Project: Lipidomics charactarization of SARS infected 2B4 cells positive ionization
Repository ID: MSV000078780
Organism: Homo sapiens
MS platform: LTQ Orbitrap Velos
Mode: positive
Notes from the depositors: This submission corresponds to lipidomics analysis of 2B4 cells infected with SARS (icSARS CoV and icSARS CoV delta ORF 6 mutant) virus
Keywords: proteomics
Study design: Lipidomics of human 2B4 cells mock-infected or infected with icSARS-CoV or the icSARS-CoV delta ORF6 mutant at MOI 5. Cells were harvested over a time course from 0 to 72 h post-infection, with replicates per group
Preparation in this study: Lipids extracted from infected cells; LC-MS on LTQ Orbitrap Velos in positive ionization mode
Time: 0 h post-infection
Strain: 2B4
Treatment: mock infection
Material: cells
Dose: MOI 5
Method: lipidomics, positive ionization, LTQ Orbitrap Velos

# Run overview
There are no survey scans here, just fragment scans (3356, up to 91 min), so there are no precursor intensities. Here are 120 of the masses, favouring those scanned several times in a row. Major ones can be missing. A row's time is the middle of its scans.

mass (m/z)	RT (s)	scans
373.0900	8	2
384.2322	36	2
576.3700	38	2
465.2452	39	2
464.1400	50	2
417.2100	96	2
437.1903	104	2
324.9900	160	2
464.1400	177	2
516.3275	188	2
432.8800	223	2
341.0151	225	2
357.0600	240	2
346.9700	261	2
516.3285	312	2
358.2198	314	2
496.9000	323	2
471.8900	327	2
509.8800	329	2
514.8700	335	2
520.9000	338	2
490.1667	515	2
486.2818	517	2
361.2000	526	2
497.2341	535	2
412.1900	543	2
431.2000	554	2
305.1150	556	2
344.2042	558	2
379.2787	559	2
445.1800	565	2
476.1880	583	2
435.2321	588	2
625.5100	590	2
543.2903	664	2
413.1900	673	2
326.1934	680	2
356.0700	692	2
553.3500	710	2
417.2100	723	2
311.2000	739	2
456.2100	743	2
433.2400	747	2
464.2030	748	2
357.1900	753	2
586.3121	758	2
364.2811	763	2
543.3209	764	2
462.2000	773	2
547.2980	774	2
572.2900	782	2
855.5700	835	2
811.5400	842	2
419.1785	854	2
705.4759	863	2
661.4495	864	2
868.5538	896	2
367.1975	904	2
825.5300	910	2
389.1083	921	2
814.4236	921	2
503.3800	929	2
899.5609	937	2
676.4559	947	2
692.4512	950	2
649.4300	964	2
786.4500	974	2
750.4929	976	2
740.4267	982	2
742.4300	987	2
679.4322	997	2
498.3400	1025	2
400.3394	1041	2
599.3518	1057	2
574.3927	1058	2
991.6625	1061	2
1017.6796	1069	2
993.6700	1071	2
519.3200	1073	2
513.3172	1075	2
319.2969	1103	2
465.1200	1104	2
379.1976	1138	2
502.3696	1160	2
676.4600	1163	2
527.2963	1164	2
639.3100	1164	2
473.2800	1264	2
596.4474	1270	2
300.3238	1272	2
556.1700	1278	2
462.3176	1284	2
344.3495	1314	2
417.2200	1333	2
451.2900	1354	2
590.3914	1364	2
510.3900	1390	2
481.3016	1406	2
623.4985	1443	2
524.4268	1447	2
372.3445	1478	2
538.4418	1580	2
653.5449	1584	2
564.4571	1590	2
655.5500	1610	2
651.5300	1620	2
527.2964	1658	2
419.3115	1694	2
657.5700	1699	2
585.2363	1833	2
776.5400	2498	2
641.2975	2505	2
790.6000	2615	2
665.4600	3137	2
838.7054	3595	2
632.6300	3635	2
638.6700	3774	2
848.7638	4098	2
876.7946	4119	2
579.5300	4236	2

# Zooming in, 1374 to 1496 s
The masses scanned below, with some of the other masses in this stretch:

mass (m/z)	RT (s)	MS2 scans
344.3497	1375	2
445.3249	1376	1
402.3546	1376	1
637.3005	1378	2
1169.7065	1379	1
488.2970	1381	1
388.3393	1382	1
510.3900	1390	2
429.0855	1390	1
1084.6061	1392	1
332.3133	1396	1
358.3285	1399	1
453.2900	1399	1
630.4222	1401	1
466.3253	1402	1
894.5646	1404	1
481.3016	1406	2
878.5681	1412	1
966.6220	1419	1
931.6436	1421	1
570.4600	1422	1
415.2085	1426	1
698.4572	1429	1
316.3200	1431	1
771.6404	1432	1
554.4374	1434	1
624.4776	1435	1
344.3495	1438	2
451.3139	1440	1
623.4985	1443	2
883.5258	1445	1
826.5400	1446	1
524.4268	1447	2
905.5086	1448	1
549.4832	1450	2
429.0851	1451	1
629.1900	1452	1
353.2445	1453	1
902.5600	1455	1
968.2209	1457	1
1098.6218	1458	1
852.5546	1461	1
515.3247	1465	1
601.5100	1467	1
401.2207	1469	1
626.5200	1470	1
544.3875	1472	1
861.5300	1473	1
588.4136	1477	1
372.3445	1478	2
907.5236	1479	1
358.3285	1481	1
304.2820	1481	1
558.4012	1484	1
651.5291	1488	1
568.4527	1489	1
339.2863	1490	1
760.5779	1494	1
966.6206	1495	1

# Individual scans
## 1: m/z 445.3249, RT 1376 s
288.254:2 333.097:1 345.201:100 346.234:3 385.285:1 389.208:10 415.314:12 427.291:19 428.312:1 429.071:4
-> Mass differences fit CH2O to 415.314. No confident formula. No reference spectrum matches.

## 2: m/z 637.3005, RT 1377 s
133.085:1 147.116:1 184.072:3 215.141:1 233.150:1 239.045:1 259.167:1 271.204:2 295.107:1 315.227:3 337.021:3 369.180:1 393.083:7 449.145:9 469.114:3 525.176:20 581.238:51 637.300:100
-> Ion formula probably C33H51O8P2+.
Ranked candidates for C33H50O8P2 [M+H]+: CC(C)(C)c1ccc(OP2(=O)OCC3(CO2)COP(=O)(Oc2ccc(C(C)(C)C)cc2C(C)(C)C)OC3)c(C(C)(C)C)c1 0.41; none of these 0.59
Peak formulas, by exact mass: 337.021 = C11H15O8P2+; 393.083 = C15H23O8P2+; 449.145 = C19H31O8P2+ (loss of C14H20); 469.114 = C21H27O8P2+ (loss of C12H24); 525.176 = C25H35O8P2+ (loss of C8H16); 581.238 = C29H43O8P2+ (loss of C4H8); 637.300 = precursor

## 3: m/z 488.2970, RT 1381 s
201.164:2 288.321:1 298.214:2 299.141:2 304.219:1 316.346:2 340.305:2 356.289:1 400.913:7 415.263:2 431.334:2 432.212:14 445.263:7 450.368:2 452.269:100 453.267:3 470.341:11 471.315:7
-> Ion formula probably C28H42NO6+.

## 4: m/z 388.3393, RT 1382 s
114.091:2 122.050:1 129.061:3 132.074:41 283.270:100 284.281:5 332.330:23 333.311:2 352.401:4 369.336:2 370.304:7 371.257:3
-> Ion formula probably C22H46NO4+. This scan alone may not settle the call.

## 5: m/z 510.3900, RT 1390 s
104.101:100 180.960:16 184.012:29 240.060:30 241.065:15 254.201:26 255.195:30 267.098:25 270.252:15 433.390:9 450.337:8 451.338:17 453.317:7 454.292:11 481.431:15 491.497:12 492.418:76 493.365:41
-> The ion is C26H57NO6P+. This scan alone may not settle the call.

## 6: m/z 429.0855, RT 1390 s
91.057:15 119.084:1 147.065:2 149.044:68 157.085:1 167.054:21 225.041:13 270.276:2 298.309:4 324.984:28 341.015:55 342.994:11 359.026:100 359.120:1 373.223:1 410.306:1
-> Likely siloxane background ion.

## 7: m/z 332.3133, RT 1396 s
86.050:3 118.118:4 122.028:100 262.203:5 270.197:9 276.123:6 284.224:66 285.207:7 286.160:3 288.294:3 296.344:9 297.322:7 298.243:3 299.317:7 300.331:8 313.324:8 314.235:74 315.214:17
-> Ion formula probably C19H42NO3+.

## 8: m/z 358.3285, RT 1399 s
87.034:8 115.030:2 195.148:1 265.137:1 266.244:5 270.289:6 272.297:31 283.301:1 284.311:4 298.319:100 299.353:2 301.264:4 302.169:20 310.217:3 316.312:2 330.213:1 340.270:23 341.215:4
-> Ion formula probably C21H44NO3+. This scan alone may not settle the call.

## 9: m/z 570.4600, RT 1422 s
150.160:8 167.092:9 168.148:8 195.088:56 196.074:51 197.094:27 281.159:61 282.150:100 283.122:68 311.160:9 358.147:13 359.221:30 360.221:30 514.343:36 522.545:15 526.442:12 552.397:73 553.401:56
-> Low-mass fragments fit 168.148 C9H18N3+, 167.092 C7H11N4O+. No confident formula. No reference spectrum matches.

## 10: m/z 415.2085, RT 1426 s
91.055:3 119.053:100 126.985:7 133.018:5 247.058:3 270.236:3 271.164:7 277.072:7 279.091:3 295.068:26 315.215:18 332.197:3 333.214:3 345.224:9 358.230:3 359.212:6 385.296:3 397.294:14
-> Ion formula probably C24H31O6+. This scan alone may not settle the call. Much of the strong signal is not assigned to this ion.

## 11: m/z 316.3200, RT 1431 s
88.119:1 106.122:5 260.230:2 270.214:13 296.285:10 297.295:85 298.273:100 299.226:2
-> Ion formula probably C19H42NO2+. This scan alone may not settle the call.

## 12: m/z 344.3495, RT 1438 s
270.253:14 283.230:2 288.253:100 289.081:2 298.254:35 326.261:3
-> Ion formula probably C21H46NO2+. Much of the strong signal is not assigned to this ion.

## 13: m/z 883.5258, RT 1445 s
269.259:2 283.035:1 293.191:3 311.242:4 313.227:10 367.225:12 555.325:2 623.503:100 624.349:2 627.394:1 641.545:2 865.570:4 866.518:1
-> A weak lead: PI 38:6, C47H79O13P, [M+H]+. This scan alone may not settle the call.
Peak formulas, by exact mass: 367.225 = C24H31O3+; 623.503 = C34H71O9+

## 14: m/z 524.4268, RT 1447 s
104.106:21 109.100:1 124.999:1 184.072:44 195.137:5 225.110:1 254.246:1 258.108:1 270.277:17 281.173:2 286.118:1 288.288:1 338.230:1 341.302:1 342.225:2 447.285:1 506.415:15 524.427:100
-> Mass differences fit H2O to 506.415. Low-mass fragments fit 104.106 C5H14NO+. Often a marker: 104.106 (choline); isomers are possible. No confident formula. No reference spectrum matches.

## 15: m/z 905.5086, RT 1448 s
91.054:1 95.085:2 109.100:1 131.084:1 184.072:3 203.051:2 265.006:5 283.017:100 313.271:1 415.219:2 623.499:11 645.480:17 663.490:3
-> Comes out with scan 13, and together they fit one molecule, C47H79O13P, as [M+H]+ there and [M+Na]+ here. Lipid PI 38:6 (C47H79O13P, [M+Na]+); chains and positions are not fixed.
Peak formulas, by exact mass: 265.006 = C6H11NaO8P+; 283.017 = C6H13NaO9P+

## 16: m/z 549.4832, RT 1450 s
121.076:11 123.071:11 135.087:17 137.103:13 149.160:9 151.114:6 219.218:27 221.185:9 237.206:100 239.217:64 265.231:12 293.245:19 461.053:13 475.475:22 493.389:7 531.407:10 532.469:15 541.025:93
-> The ion is C35H65O4+. This scan alone may not settle the call.

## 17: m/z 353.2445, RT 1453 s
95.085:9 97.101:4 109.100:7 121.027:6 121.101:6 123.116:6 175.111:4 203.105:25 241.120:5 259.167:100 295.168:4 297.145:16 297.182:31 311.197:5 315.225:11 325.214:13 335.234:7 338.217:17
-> Mass differences fit C2H4 to 325.214, C4H8 to 297.182. Tentative formulas, best first: C24H33O2+ 0.90. If C24H33O2+: peaks explained: 335.234 C24H31O+, 325.214 C22H29O2+, 297.182 C20H25O2+, 295.168 C20H23O2+, 259.167 C17H23O2+, 241.120 C16H17O2+, 203.105 C13H15O2+, 123.116 C9H15+, 121.101 C9H13+, 121.027 C7H5O2+, 109.100 C8H13+, 97.101 C7H13+, 95.085 C7H11+. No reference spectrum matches.

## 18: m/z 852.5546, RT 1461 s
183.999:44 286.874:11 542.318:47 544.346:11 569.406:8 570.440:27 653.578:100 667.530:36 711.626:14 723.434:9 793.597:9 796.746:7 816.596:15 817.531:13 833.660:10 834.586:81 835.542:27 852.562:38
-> Ion formula probably C43H83NO13P+. This scan alone may not settle the call.

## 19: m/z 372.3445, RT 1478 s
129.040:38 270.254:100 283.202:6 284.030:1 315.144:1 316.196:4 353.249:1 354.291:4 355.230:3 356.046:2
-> Ion formula probably C22H46NO3+.

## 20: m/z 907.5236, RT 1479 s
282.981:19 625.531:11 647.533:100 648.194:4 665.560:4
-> C47H81NaO13P+; most likely C47H81O13P as [M+Na]+. No structure assigned. This scan alone may not settle the call.
Peak formulas, by exact mass: 282.981 = C5H9NaO10P+

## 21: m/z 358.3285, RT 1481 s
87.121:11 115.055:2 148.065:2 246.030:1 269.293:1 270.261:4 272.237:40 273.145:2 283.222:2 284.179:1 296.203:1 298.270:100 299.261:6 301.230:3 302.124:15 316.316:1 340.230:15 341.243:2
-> Ion formula probably C21H44NO3+.

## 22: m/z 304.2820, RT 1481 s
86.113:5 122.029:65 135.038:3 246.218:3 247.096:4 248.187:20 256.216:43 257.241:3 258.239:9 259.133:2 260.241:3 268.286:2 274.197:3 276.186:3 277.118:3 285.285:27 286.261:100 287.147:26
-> The ion is C17H38NO3+. This scan alone may not settle the call. Much of the strong signal is not assigned to this ion.

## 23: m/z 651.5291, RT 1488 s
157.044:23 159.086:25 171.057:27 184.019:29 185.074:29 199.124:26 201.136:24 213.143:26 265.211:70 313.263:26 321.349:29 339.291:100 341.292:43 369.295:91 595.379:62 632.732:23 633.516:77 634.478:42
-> Ion formula probably C43H71O4+. This scan alone may not settle the call. Much of the strong signal is not assigned to this ion.

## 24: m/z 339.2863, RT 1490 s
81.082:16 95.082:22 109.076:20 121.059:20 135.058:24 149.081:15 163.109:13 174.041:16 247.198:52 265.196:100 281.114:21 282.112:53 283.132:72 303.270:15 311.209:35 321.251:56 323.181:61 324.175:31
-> Ion formula probably C21H39O3+. This scan alone may not settle the call. Much of the strong signal is not assigned to this ion.

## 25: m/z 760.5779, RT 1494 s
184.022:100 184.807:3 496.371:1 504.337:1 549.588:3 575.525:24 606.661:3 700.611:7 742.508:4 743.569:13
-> Ion formula probably C42H83NO8P+.
Peak formulas, by exact mass: 184.022 = C7H6NO5+

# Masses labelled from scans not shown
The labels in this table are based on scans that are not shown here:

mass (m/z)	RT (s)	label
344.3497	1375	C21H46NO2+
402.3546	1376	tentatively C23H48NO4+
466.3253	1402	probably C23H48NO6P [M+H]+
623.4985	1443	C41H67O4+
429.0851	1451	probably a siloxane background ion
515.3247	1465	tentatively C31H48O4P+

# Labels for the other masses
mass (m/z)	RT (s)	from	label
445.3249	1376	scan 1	unlabelled
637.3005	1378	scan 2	tentatively C33H51O8P2+
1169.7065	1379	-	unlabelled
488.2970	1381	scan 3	tentatively C28H42NO6+
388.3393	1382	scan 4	tentatively C22H46NO4+
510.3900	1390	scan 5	probably C26H57NO6P+
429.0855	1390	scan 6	probably a siloxane background ion
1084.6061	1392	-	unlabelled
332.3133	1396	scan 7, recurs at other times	tentatively C19H42NO3+ (perhaps background, or a peak's tail)
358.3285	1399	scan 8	tentatively C21H44NO3+
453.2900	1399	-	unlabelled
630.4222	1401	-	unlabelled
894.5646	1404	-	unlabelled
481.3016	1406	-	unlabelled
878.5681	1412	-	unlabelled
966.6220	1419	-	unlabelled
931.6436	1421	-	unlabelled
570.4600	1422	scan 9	unlabelled
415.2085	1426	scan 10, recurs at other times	tentatively C24H31O6+ (the spectrum may be mixed) (perhaps background, or a peak's tail)
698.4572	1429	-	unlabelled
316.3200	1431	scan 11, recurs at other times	tentatively C19H42NO2+ (perhaps background, or a peak's tail)
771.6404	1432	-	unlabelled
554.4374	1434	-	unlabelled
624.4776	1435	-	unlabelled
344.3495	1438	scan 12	tentatively C21H46NO2+ (the spectrum may be mixed)
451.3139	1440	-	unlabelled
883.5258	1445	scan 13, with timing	probably [M+H]+ of the molecule that gives 905.5086 (PI 38:6)
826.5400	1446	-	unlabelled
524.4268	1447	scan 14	unlabelled
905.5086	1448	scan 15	PI 38:6, C47H79O13P [M+Na]+
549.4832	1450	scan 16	probably C35H65O4+
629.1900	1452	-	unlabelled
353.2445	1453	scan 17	unlabelled
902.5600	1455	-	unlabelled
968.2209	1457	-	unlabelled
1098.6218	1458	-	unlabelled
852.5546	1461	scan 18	tentatively C43H83NO13P+
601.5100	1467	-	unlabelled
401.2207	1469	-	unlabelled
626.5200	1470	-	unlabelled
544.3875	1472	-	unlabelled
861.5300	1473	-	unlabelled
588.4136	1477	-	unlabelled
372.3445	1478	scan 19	tentatively C22H46NO3+
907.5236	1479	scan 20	probably C47H81O13P [M+Na]+
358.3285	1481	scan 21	tentatively C21H44NO3+
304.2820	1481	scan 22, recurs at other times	probably C17H38NO3+ (the spectrum may be mixed) (perhaps background, or a peak's tail)
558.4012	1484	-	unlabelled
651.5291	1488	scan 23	tentatively C43H71O4+ (the spectrum may be mixed)
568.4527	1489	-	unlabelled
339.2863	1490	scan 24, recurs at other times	tentatively C21H39O3+ (the spectrum may be mixed) (perhaps background, or a peak's tail)
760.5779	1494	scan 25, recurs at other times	tentatively C42H83NO8P+ (perhaps background, or a peak's tail)
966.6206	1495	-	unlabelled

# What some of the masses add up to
- At 1448 s, 2 masses probably come from one molecule, PI 38:6 (C47H79O13P): 905.5086 [M+Na]+ and 883.5258 [M+H]+.